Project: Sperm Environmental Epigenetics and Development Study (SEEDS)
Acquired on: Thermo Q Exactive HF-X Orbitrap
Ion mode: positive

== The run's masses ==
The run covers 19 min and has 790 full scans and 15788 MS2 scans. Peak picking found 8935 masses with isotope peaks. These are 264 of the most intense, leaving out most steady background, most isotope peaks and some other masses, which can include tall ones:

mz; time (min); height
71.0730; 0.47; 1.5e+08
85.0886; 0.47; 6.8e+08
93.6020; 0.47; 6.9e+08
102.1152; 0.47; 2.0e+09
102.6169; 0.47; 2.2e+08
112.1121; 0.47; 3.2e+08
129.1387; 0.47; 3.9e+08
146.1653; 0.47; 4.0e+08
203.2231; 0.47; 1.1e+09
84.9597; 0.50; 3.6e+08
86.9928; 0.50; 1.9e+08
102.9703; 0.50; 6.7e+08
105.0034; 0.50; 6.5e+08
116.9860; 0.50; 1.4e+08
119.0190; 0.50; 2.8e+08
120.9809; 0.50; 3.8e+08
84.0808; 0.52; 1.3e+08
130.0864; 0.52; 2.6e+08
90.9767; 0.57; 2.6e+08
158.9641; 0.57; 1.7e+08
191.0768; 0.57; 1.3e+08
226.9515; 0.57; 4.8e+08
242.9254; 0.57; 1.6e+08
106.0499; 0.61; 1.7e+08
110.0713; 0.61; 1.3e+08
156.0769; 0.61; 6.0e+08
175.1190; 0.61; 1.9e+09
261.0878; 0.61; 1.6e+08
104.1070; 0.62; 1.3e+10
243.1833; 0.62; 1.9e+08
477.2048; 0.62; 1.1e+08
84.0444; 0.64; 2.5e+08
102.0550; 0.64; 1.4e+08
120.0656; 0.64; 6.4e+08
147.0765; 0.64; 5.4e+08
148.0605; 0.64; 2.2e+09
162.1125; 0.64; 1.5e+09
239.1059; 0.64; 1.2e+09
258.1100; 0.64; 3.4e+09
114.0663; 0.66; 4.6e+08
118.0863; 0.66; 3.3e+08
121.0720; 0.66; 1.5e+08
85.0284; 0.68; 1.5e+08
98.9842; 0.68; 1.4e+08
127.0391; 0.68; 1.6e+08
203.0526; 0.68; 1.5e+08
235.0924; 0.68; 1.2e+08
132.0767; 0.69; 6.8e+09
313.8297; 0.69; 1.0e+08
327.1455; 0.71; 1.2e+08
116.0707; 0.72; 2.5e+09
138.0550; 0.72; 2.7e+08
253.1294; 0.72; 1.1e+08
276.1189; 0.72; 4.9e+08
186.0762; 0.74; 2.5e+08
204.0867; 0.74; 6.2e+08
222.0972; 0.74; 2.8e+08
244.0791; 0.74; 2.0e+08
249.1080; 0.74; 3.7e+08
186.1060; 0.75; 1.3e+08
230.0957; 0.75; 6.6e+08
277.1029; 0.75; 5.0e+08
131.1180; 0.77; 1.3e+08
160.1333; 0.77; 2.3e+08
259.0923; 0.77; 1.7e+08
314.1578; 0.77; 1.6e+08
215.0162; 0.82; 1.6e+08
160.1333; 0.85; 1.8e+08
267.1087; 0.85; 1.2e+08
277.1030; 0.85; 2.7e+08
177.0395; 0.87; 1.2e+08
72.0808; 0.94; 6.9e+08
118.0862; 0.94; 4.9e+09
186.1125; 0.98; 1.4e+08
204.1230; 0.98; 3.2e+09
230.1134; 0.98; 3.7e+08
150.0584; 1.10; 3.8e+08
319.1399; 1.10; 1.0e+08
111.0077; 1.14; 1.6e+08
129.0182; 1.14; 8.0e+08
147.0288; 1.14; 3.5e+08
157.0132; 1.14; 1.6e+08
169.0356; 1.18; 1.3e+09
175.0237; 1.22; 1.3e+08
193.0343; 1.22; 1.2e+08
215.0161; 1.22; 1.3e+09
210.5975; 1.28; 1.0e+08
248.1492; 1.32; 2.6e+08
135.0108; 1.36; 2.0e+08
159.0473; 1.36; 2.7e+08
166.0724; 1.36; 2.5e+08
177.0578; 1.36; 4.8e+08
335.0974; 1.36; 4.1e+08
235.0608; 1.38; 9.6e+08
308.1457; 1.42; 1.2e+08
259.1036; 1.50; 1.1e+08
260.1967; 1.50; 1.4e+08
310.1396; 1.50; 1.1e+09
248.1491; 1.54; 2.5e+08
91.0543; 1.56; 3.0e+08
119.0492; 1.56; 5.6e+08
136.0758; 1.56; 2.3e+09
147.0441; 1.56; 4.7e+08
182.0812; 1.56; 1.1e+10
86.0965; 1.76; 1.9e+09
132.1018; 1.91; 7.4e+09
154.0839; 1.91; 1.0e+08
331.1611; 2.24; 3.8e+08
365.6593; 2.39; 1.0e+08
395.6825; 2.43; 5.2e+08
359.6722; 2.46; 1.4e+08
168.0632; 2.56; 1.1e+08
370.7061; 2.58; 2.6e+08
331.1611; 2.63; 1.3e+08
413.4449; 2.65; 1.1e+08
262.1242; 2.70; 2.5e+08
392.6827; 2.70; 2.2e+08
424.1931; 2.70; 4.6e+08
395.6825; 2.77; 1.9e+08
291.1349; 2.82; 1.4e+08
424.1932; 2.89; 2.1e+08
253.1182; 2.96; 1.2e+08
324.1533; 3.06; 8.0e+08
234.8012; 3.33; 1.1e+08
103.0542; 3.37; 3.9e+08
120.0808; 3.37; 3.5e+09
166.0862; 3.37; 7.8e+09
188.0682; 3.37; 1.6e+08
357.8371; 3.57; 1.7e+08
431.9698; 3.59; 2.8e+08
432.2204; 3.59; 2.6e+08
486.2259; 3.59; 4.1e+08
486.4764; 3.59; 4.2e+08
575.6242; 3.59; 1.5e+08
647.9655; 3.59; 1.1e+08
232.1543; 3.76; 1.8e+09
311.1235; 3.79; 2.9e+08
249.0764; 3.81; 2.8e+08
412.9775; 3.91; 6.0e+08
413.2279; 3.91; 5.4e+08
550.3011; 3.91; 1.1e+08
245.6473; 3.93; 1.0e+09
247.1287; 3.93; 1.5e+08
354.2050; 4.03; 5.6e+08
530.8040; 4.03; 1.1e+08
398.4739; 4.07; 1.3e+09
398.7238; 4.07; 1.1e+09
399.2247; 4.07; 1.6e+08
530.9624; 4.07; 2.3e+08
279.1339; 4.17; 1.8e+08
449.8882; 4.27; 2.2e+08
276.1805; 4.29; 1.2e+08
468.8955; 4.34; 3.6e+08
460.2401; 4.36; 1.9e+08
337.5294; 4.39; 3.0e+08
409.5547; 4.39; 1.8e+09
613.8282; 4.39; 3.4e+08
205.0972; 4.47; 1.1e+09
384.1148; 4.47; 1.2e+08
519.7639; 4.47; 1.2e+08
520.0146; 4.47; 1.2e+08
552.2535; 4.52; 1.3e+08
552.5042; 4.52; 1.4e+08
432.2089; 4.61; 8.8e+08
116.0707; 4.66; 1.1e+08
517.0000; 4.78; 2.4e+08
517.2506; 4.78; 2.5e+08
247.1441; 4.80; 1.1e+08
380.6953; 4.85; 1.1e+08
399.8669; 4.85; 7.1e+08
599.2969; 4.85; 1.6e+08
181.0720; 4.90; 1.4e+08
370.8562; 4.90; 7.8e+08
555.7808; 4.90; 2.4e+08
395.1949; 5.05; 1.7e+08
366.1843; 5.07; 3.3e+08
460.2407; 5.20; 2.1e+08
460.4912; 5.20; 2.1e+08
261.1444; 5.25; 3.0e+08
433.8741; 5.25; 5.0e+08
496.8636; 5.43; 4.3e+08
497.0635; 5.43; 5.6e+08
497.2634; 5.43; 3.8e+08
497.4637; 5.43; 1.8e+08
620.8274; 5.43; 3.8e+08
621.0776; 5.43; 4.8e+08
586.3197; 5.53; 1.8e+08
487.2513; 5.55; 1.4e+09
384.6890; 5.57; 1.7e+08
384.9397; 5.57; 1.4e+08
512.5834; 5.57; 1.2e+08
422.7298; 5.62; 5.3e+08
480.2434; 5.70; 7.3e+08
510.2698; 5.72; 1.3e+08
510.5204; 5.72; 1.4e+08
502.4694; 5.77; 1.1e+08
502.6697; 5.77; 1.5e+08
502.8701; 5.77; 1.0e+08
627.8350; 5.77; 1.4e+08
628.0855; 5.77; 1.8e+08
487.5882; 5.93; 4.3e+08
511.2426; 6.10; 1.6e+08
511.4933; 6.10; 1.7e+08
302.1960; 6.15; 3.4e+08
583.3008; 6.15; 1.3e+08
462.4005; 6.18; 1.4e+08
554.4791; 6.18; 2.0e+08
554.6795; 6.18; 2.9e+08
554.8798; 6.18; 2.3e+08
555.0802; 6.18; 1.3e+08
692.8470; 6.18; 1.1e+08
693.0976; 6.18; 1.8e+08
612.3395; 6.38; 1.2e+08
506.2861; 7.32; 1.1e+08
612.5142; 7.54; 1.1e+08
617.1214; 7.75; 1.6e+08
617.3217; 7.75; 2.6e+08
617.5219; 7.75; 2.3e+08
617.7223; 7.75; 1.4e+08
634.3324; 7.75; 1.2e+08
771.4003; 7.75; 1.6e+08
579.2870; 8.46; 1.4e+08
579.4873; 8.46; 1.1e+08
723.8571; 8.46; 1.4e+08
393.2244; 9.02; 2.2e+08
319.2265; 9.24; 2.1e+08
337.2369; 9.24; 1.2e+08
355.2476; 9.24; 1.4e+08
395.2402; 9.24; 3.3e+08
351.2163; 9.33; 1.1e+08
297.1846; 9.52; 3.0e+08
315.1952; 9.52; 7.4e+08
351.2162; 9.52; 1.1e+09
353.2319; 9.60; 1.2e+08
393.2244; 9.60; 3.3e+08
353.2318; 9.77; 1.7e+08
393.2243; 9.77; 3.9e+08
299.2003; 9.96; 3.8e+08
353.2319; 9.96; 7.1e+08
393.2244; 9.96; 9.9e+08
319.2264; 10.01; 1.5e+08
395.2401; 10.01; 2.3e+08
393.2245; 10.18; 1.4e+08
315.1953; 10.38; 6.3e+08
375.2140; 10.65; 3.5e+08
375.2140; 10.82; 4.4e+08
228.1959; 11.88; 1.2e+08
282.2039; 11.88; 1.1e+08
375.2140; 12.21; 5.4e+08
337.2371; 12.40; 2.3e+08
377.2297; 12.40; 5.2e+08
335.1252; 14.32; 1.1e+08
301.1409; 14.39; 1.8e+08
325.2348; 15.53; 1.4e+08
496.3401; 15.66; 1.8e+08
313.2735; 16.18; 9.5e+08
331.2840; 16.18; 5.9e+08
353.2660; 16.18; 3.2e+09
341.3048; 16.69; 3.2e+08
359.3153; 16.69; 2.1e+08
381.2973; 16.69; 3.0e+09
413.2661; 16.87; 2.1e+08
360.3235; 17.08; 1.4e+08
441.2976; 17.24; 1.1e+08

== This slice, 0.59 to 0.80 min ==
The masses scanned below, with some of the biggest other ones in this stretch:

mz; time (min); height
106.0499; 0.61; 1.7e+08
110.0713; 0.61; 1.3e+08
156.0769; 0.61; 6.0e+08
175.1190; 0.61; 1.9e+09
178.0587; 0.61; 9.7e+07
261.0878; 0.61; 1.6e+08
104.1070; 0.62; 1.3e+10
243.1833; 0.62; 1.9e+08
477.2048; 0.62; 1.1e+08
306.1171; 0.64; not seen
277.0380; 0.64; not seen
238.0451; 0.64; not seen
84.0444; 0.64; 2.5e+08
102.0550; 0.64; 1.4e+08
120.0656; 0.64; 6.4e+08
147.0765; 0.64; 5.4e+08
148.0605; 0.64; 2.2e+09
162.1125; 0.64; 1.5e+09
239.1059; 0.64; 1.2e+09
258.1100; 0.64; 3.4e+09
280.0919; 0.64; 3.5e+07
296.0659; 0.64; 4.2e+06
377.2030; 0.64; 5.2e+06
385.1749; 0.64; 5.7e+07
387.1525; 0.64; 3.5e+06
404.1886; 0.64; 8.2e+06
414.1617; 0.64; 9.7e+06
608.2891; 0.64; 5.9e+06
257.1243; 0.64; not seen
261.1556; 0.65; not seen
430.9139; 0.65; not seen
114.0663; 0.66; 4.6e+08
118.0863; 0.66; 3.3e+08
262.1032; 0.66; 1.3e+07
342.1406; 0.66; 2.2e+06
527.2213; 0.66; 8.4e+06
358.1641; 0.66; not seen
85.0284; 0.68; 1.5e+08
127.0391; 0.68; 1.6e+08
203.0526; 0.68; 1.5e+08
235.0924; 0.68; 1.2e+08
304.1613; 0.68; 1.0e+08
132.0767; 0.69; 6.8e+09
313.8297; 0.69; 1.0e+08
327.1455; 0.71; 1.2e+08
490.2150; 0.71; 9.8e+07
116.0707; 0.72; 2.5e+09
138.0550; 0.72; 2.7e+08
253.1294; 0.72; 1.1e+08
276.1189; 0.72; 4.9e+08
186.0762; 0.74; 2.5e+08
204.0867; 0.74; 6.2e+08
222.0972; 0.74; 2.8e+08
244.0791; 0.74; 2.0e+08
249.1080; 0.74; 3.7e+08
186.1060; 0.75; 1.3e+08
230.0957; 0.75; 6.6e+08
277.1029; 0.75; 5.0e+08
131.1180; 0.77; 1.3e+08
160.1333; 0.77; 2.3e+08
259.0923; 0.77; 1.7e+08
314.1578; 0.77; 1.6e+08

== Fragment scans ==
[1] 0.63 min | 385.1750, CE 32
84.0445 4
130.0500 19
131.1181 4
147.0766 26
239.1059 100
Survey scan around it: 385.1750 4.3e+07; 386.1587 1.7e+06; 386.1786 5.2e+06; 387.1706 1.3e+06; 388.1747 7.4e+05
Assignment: By mass alone: 147.0766 C5H11N2O3+, 130.0500 C5H8NO3+. Formula candidates: C15H26N6O4P+ 0.27. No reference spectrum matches.

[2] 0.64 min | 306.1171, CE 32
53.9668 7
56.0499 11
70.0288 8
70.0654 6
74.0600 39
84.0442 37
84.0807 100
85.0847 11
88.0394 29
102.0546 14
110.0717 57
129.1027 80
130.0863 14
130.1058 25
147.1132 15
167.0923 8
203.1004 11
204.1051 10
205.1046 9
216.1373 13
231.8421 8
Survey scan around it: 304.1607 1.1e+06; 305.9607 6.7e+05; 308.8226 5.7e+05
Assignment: Ion C11H17N5NaO4+, likely [M+Na]+ of C11H17N5O4; structure open. A better scan would help confirm this.
Peak formulas, by exact mass: 167.0923: C7H11N4O+ (C4H6NNaO3 lost); 147.1132: C6H15N2O2+ (C5H2N3NaO2 lost); 130.0863: C6H12NO2+ (C5H5N4NaO2 lost); 129.1027: C6H13N2O+ (C5H4N3NaO3 lost); 110.0717: C5H8N3+ (C6H9N2NaO4 lost); 102.0546: C4H8NO2+; 88.0394: C3H6NO2+; 84.0807: C5H10N+; 84.0442: C4H6NO+; 74.0600: C3H8NO+; 70.0654: C4H8N+; 70.0288: C3H4NO+; 56.0499: C3H6N+

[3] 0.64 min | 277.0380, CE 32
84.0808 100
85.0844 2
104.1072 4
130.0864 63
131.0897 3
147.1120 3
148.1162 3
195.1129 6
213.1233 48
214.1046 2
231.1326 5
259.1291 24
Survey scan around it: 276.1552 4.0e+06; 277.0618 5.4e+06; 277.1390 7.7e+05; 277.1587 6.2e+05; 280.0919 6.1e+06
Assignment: No confident formula. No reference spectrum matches.

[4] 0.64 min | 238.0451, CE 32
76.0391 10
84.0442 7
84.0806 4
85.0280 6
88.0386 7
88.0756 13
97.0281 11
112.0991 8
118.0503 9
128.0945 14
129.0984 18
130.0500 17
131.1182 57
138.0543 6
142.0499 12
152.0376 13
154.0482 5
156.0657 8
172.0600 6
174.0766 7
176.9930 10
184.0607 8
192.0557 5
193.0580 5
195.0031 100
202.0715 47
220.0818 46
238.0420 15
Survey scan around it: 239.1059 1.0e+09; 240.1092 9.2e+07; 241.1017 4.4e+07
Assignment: [M+Na]+ of C5H14NO6P, probably glycerol-3-phosphoethanolamine, NCCOP(=O)(O)OCC(O)CO. Some main peaks are unassigned, so the spectrum may be mixed.

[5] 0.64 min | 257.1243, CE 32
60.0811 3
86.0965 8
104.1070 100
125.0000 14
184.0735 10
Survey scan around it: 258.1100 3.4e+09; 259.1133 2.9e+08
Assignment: Ion C10H17N4O4+, likely [M+H]+ of C10H16N4O4; structure open. A better scan would help confirm this.
Peak formulas, by exact mass: 104.1070: C5H14NO+ (C5H3N3O3 lost); 86.0965: C5H12N+ (C5H5N3O4 lost)
Candidates for C10H16N4O4 [M+H]+, with the chance of each: 0.35 Histidylthreonine, CC(O)C(NC(=O)C(N)Cc1c[nH]cn1)C(=O)O; 0.65 not listed

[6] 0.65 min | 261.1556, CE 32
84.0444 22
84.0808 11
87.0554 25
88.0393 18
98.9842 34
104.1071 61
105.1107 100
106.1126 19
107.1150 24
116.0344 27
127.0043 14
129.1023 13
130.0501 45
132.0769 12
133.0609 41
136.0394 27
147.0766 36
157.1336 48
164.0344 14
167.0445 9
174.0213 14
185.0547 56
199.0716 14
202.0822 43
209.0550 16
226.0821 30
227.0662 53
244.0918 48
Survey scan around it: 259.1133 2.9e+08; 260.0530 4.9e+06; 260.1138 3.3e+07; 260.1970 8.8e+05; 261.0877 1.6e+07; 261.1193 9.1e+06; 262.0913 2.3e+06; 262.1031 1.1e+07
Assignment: Composition C10H21N4O4+; not identified further. A better scan would help confirm this.

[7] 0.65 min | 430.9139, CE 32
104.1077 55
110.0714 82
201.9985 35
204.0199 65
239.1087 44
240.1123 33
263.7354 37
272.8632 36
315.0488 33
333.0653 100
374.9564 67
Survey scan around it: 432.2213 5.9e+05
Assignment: Reads as salt cluster ion. A better scan would help confirm this.

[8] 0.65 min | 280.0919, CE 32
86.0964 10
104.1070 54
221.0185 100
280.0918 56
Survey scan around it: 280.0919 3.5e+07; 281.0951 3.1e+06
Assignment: [M+Na]+ of C8H20NO6P, probably Glycero-3-phosphocholine, C[N+](C)(C)CCOP(=O)([O-])OCC(O)CO.
Peak formulas, by exact mass: 280.0918: C8H20NNaO6P+ (precursor); 221.0185: C5H11NaO6P+ from *CCOP(=O)([O-])OCC(O)CO; 104.1070: C5H14NO+ choline; 86.0964: C5H12N+ (C3H8NaO6P lost)
Candidates for C8H20NO6P [M+Na]+, with the chance of each: 0.80 Glycero-3-phosphocholine, C[N+](C)(C)CCOP(=O)([O-])OCC(O)CO; 0.20 not listed

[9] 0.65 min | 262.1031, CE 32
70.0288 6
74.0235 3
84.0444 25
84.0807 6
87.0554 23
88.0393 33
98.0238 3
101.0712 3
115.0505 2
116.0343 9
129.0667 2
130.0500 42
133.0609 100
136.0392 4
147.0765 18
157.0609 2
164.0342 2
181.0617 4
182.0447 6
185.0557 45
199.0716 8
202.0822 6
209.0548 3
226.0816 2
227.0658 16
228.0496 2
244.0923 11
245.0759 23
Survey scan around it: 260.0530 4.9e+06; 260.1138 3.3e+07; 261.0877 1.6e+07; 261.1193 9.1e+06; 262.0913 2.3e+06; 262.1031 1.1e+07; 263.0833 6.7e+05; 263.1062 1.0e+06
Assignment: [M+H]+ of C9H15N3O6; a weak lead is NC(=O)CCC(NC(=O)CC(N)C(=O)O)C(=O)O or something close to it.
Peak formulas, by exact mass: 244.0923: C9H14N3O5+ (H2O lost); 227.0658: C9H11N2O5+ (H2O + NH3 lost); 202.0822: C7H12N3O4+ (C2H4O2 lost); 199.0716: C8H11N2O4+ (CH5NO2 lost); 185.0557: C7H9N2O4+ (C2H7NO2 lost); 182.0447: C8H8NO4+; 147.0765: C5H11N2O3+ (C4H5NO3 lost); 133.0609: C4H9N2O3+ (C5H7NO3 lost); 130.0500: C5H8NO3+ (C4H8N2O3 lost); 116.0343: C4H6NO3+ (C5H10N2O3 lost); 88.0393: C3H6NO2+ (C6H10N2O4 lost); 87.0554: C3H7N2O+ (C6H9NO5 lost); 84.0807: C5H10N+ (C4H6N2O6 lost); 84.0444: C4H6NO+ (C5H10N2O5 lost); 70.0288: C3H4NO+ (C6H12N2O5 lost)
Candidates for C9H15N3O6 [M+H]+, with the chance of each: 0.27 NC(=O)CCC(NC(=O)CC(N)C(=O)O)C(=O)O; 0.12 aspartylglutamine, NC(=O)CCC(NC(=O)C(N)CC(=O)O)C(=O)O; 0.06 gamma-Glutamylasparagine, NC(=O)CC(NC(=O)CCC(N)C(=O)O)C(=O)O; 0.55 not listed

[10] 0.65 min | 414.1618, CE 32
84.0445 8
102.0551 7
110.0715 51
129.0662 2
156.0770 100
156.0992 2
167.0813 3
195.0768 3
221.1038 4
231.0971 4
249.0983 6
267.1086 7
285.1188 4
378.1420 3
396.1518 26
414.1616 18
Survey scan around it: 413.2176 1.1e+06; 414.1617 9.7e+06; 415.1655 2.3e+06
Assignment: [M+H]+ of C16H23N5O8; a weak lead is NC(CCC(=O)O)C(=O)NC(CCC(=O)O)C(=O)NC(Cc1cnc[nH]1)C(=O)O or something close to it.
Peak formulas, by exact mass: 414.1616: C16H24N5O8+ (precursor); 396.1518: C16H22N5O7+ (H2O lost); 285.1188: C11H17N4O5+ (C5H7NO3 lost); 249.0983: C11H13N4O3+ (C5H11NO5 lost); 231.0971: C9H15N2O5+ (C7H9N3O3 lost); 221.1038: C10H13N4O2+ (C6H11NO6 lost); 156.0770: C6H10N3O2+; 110.0715: C5H8N3+; 102.0551: C4H8NO2+; 84.0445: C4H6NO+

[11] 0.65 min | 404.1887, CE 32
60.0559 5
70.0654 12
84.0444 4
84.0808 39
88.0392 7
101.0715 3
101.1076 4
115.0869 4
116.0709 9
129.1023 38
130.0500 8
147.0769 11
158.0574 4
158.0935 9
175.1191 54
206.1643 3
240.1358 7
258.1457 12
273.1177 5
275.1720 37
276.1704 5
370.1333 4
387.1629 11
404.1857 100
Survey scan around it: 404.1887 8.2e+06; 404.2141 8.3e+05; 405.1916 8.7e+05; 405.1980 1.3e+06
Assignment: Losses from the precursor: NH3 to 387.1629. By mass alone: 147.0769 C5H11N2O3+, 130.0500 C5H8NO3+, 129.1023 C6H13N2O+, 116.0709 C5H10NO2+, 115.0869 C5H11N2O+, 101.1076 C5H13N2+, 101.0715 C4H9N2O+, 88.0392 C3H6NO2+, 84.0808 C5H10N+, 84.0444 C4H6NO+, 70.0654 C4H8N+. Commonly read as 84.0808 (lysine or pipecolate immonium), 70.0654 (proline immonium), though other structures fit. Formula candidates: C14H26N7O7+ 0.33. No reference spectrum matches.

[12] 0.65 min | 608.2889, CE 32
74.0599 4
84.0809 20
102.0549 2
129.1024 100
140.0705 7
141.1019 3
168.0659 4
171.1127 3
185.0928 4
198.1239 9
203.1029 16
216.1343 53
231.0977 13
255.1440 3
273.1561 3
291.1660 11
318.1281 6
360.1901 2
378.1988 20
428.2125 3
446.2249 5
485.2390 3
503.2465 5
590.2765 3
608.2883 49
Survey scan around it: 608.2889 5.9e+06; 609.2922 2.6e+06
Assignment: Ion C23H42N7O12+, likely [M+H]+ of C23H41N7O12; structure open. Class: Carboxylic acids and derivatives.
Peak formulas, by exact mass: 608.2883: C23H42N7O12+ (precursor); 503.2465: C20H35N6O9+ (C3H7NO3 lost); 378.1988: C14H28N5O7+; 291.1660: C11H23N4O5+; 231.0977: C9H15N2O5+; 216.1343: C9H18N3O3+; 203.1029: C8H15N2O4+; 198.1239: C9H16N3O2+; 185.0928: C8H13N2O3+; 168.0659: C8H10NO3+; 140.0705: C7H10NO2+; 129.1024: C6H13N2O+; 84.0809: C5H10N+

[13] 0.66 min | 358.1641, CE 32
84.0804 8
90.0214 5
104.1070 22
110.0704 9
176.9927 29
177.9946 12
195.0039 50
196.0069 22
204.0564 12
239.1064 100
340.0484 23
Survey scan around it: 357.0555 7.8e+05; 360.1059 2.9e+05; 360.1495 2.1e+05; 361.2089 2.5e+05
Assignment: By mass alone: 104.1070 C5H14NO+, 84.0804 C5H10N+. Commonly read as 104.1070 (choline), though other structures fit. No confident formula. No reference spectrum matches.

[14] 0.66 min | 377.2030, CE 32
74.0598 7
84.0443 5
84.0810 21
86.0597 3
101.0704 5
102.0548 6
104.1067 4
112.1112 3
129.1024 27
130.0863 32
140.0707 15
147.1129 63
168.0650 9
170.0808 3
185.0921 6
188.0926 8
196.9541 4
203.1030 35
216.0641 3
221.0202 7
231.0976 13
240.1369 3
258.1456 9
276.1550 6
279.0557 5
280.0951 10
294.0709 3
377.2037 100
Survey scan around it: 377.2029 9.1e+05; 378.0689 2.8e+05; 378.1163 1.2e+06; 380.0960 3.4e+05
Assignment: [M+H]+ of C15H28N4O7; a weak lead is TEK, CC(O)C(N)C(=O)NC(CCC(=O)O)C(=O)NC(CCCCN)C(=O)O or something close to it.
Peak formulas, by exact mass: 377.2037: C15H29N4O7+ (precursor); 276.1550: C11H22N3O5+ (C4H7NO2 lost); 258.1456: C11H20N3O4+ (C4H9NO3 lost); 231.0976: C9H15N2O5+ (C6H14N2O2 lost); 203.1030: C8H15N2O4+ (C7H14N2O3 lost); 188.0926: C8H14NO4+ (C7H15N3O3 lost); 185.0921: C8H13N2O3+ (C7H16N2O4 lost); 170.0808: C8H12NO3+; 168.0650: C8H10NO3+; 147.1129: C6H15N2O2+; 140.0707: C7H10NO2+; 130.0863: C6H12NO2+; 129.1024: C6H13N2O+; 112.1112: C7H14N+; 104.1067: C5H14NO+; 102.0548: C4H8NO2+; 101.0704: C4H9N2O+; 86.0597: C4H8NO+; 84.0810: C5H10N+; 84.0443: C4H6NO+; 74.0598: C3H8NO+
Candidates for C15H28N4O7 [M+H]+, with the chance of each: 0.28 TEK, CC(O)C(N)C(=O)NC(CCC(=O)O)C(=O)NC(CCCCN)C(=O)O; 0.72 not listed

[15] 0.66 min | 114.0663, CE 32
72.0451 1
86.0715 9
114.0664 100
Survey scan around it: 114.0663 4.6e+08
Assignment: Composition C4H8N3O+; not identified further. May be an in-source fragment.
Peak formulas, by exact mass: 114.0664: C4H8N3O+ (precursor); 86.0715: C3H8N3+ (CO lost); 72.0451: C3H6NO+ (CH2N2 lost)

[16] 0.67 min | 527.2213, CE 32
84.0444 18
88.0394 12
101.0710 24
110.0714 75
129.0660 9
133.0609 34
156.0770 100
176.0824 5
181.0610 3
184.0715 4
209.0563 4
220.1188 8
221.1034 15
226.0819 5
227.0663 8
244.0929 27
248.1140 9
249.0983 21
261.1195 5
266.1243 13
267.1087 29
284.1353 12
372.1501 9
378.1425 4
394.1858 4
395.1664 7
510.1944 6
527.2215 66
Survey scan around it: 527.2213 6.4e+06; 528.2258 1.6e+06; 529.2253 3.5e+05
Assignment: Ion C20H31N8O9+, likely [M+H]+ of C20H30N8O9; structure open. Class: Polypeptides.
Peak formulas, by exact mass: 527.2215: C20H31N8O9+ (precursor); 510.1944: C20H28N7O9+ (NH3 lost); 395.1664: C16H23N6O6+ (C4H8N2O3 lost); 284.1353: C11H18N5O4+; 267.1087: C11H15N4O4+; 261.1195: C9H17N4O5+; 249.0983: C11H13N4O3+; 244.0929: C9H14N3O5+; 227.0663: C9H11N2O5+; 226.0819: C9H12N3O4+; 221.1034: C10H13N4O2+; 176.0824: C9H10N3O+; 156.0770: C6H10N3O2+; 133.0609: C4H9N2O3+; 129.0660: C5H9N2O2+; 110.0714: C5H8N3+; 101.0710: C4H9N2O+; 88.0394: C3H6NO2+; 84.0444: C4H6NO+
Candidates for C20H30N8O9 [M+H]+, with the chance of each: 0.18 NC(=O)CCC(NC(=O)C(N)CC(=O)O)C(=O)NC(CCC(N)=O)C(=O)NC(Cc1cnc[nH]1)C(=O)O (in silico); 0.82 not listed

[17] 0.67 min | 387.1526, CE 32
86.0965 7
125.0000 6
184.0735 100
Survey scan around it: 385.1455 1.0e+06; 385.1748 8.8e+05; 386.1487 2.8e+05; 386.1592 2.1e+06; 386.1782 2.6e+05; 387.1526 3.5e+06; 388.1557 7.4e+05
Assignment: Composition C13H28N2O9P+; not identified further.
Peak formulas, by exact mass: 184.0735: C5H15NO4P+; 125.0000: C2H6O4P+; 86.0965: C5H12N+
Candidates for C13H27N2O9P [M+H]+, with the chance of each: 0.11 CC(=O)NC1C(OP(=O)([O-])OCC[N+](C)(C)C)OC(CO)C(O)C1O (in silico); 0.89 not listed

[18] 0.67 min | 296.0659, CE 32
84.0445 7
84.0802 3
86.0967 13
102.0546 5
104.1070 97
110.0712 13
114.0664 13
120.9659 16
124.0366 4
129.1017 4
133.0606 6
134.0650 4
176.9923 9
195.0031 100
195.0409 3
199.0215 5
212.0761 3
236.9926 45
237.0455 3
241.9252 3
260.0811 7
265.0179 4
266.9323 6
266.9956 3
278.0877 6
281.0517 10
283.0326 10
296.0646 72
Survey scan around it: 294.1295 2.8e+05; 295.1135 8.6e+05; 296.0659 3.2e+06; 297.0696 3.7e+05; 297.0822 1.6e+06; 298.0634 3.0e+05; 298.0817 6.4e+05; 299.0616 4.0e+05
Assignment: Elutes with scan 8, and the two masses fit one molecule, C8H20NO6P, as [M+Na]+ there and [M+K]+ here. The ion is then C8H20KNO6P+.
Peak formulas, by exact mass: 296.0646: C8H20KNO6P+ (precursor); 236.9926: C5H11KO6P+ (C3H9N lost); 104.1070: C5H14NO+ (C3H6KO5P lost); 102.0546: C4H8NO2+; 86.0967: C5H12N+; 84.0445: C4H6NO+

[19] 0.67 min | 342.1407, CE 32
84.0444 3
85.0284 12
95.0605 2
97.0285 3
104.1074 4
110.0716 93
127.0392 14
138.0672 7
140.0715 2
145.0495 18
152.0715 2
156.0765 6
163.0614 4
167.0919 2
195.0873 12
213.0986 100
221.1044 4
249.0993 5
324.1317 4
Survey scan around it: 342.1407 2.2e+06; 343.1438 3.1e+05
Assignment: Ion C13H20N5O6+, likely [M+H]+ of C13H19N5O6; structure open. Class: Carboxylic acids and derivatives.
Peak formulas, by exact mass: 249.0993: C11H13N4O3+ (C2H7NO3 lost); 213.0986: C8H13N4O3+ (C5H7NO3 lost); 156.0765: C6H10N3O2+ (C7H10N2O4 lost); 145.0495: C6H9O4+ (C7H11N5O2 lost); 138.0672: C6H8N3O+; 127.0392: C6H7O3+; 110.0716: C5H8N3+; 85.0284: C4H5O2+
Candidates for C13H19N5O6 [M+H]+, with the chance of each: 0.22 NC(CCC(=O)NC(Cc1cnc[nH]1)C(=O)NCC(=O)O)C(=O)O (in silico); 0.78 not listed

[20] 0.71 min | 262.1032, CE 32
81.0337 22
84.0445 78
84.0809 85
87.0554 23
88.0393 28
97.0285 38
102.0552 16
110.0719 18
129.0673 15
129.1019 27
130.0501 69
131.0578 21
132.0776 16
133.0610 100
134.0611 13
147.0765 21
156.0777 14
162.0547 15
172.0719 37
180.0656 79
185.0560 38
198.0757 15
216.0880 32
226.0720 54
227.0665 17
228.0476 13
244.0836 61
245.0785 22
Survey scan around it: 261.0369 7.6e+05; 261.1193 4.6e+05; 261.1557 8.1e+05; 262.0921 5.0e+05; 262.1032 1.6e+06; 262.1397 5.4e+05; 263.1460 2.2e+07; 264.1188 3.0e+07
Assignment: Losses from the precursor: H2O + NH3 to 227.0665, C5H7NO3 to 133.0610. By mass alone: 172.0719 C6H10N3O3+, 147.0765 C5H11N2O3+, 130.0501 C5H8NO3+, 102.0552 C4H8NO2+, 97.0285 C5H5O2+, 88.0393 C3H6NO2+, 87.0554 C3H7N2O+, 84.0809 C5H10N+, 84.0445 C4H6NO+, 81.0337 C5H5O+. Commonly read as 84.0809 (lysine or pipecolate immonium), 84.0445 (glutamate or glutamine fragment), though other structures fit. No confident formula. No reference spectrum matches.

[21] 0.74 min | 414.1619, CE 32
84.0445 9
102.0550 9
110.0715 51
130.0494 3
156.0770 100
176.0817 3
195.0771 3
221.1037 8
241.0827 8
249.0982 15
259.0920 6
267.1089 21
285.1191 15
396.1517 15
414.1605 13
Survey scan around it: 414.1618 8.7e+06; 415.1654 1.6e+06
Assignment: [M+H]+ of C16H23N5O8; a weak lead is NC(CCC(=O)O)C(=O)NC(CCC(=O)O)C(=O)NC(Cc1cnc[nH]1)C(=O)O or something close to it.
Peak formulas, by exact mass: 414.1605: C16H24N5O8+ (precursor); 396.1517: C16H22N5O7+ (H2O lost); 285.1191: C11H17N4O5+ (C5H7NO3 lost); 267.1089: C11H15N4O4+ (C5H9NO4 lost); 259.0920: C10H15N2O6+ (C6H9N3O2 lost); 249.0982: C11H13N4O3+ (C5H11NO5 lost); 241.0827: C10H13N2O5+ (C6H11N3O3 lost); 221.1037: C10H13N4O2+ (C6H11NO6 lost); 156.0770: C6H10N3O2+; 110.0715: C5H8N3+; 102.0550: C4H8NO2+; 84.0445: C4H6NO+

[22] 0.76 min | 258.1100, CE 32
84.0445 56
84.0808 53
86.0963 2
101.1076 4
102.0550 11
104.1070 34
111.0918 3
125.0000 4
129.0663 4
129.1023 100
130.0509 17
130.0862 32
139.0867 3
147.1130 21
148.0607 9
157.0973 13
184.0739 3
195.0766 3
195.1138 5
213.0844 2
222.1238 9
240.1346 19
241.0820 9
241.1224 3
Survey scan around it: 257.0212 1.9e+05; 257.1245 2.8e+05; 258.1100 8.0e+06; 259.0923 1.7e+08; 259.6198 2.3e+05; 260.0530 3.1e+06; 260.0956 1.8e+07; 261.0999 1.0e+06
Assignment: Comes out with scan 8, and the two masses fit one molecule, C8H20NO6P, as [M+Na]+ there and [M+H]+ here. So this ion is probably C8H21NO6P+.
Peak formulas, by exact mass: 130.0862: C6H12NO2+; 130.0509: C5H8NO3+; 125.0000: C2H6O4P+ (C6H15NO2 lost); 104.1070: C5H14NO+ (C3H7O5P lost); 102.0550: C4H8NO2+; 84.0808: C5H10N+; 84.0445: C4H6NO+

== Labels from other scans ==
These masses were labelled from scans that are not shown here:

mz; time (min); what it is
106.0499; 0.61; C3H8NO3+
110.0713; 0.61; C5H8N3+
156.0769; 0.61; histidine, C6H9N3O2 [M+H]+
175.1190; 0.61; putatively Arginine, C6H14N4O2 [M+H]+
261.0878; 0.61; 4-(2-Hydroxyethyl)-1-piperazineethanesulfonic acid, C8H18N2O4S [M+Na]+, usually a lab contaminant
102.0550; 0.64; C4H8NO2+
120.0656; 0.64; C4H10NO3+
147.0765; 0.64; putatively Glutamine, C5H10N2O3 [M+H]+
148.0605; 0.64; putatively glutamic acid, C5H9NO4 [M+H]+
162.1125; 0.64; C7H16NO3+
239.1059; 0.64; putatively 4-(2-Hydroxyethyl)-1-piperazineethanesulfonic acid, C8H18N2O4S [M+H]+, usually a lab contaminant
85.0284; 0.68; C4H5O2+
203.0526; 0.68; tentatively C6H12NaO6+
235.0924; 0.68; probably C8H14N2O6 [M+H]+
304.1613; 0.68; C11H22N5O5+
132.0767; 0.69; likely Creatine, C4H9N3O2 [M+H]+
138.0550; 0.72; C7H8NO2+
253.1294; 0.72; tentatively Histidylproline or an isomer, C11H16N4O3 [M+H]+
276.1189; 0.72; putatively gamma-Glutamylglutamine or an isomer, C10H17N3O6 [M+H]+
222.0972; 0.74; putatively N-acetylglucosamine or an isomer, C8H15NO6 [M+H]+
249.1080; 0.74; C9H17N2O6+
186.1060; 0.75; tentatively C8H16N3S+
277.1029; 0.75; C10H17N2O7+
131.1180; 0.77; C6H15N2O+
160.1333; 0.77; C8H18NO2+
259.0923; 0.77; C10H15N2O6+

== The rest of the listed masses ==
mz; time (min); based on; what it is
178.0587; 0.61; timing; probably [M+Na]+ of the molecule that gives 156.0769 (histidine)
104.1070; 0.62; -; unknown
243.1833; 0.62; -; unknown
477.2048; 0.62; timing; probably [2M+H]+ of the molecule that gives 239.1059 (C8H18N2O4S), usually a lab contaminant
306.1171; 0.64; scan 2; probably C11H17N5O4 [M+Na]+ (not in the survey scan, so doubtful)
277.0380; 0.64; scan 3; unknown
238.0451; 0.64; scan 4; likely glycerol-3-phosphoethanolamine, C5H14NO6P [M+Na]+ (the spectrum may be mixed) (not in the survey scan, so doubtful)
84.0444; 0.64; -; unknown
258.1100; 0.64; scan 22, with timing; probably [M+H]+ of the molecule that gives 280.0919 (likely Glycero-3-phosphocholine)
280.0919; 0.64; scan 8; likely Glycero-3-phosphocholine, C8H20NO6P [M+Na]+
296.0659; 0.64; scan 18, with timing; probably [M+K]+ of the molecule that gives 280.0919 (likely Glycero-3-phosphocholine)
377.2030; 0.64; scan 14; tentatively TEK or an isomer, C15H28N4O7 [M+H]+
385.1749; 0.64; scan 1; unknown
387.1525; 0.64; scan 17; C13H28N2O9P+
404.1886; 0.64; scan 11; unknown
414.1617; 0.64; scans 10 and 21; tentatively NC(CCC(=O)O)C(=O)NC(CCC(=O)O)C(=O)NC(Cc1cnc[nH]1)C(=O)O or an isomer, C16H23N5O8 [M+H]+
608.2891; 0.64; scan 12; probably C23H41N7O12 [M+H]+
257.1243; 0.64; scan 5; probably C10H16N4O4 [M+H]+ (not in the survey scan, so doubtful)
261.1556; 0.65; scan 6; probably C10H21N4O4+ (not in the survey scan, so doubtful)
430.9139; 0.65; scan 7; probably a salt cluster ion (not in the survey scan, so doubtful)
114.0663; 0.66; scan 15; C4H8N3O+
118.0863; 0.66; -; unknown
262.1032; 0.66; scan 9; tentatively NC(=O)CCC(NC(=O)CC(N)C(=O)O)C(=O)O or an isomer, C9H15N3O6 [M+H]+
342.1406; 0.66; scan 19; probably C13H19N5O6 [M+H]+
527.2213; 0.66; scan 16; probably C20H30N8O9 [M+H]+
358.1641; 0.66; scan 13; unknown
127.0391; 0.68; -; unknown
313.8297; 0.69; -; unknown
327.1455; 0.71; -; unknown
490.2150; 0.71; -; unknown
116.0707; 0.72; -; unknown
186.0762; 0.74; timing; probably [M+H-2H2O]+ of the molecule that gives 222.0972 (putatively N-acetylglucosamine or an isomer)
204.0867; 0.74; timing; probably [M+H-H2O]+ of the molecule that gives 222.0972 (putatively N-acetylglucosamine or an isomer)
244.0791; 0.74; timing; probably [M+Na]+ of the molecule that gives 222.0972 (putatively N-acetylglucosamine or an isomer)
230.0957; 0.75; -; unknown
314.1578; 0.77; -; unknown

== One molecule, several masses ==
- At 0.61 min, 2 masses probably come from one molecule, histidine (C6H9N3O2): 156.0769 [M+H]+ and 178.0587 [M+Na]+.
- At 0.64 min, 3 masses probably come from one molecule, likely Glycero-3-phosphocholine (C8H20NO6P): 280.0919 [M+Na]+, 258.1100 [M+H]+ and 296.0659 [M+K]+.
- At 0.64 min, 2 masses probably come from one molecule, putatively 4-(2-Hydroxyethyl)-1-piperazineethanesulfonic acid (C8H18N2O4S), usually a lab contaminant: 239.1059 [M+H]+ and 477.2048 [2M+H]+.
- At 0.74 min, 4 masses probably come from one molecule, putatively N-acetylglucosamine or an isomer (C8H15NO6): 222.0972 [M+H]+, 244.0791 [M+Na]+, 204.0867 [M+H-H2O]+ and 186.0762 [M+H-2H2O]+.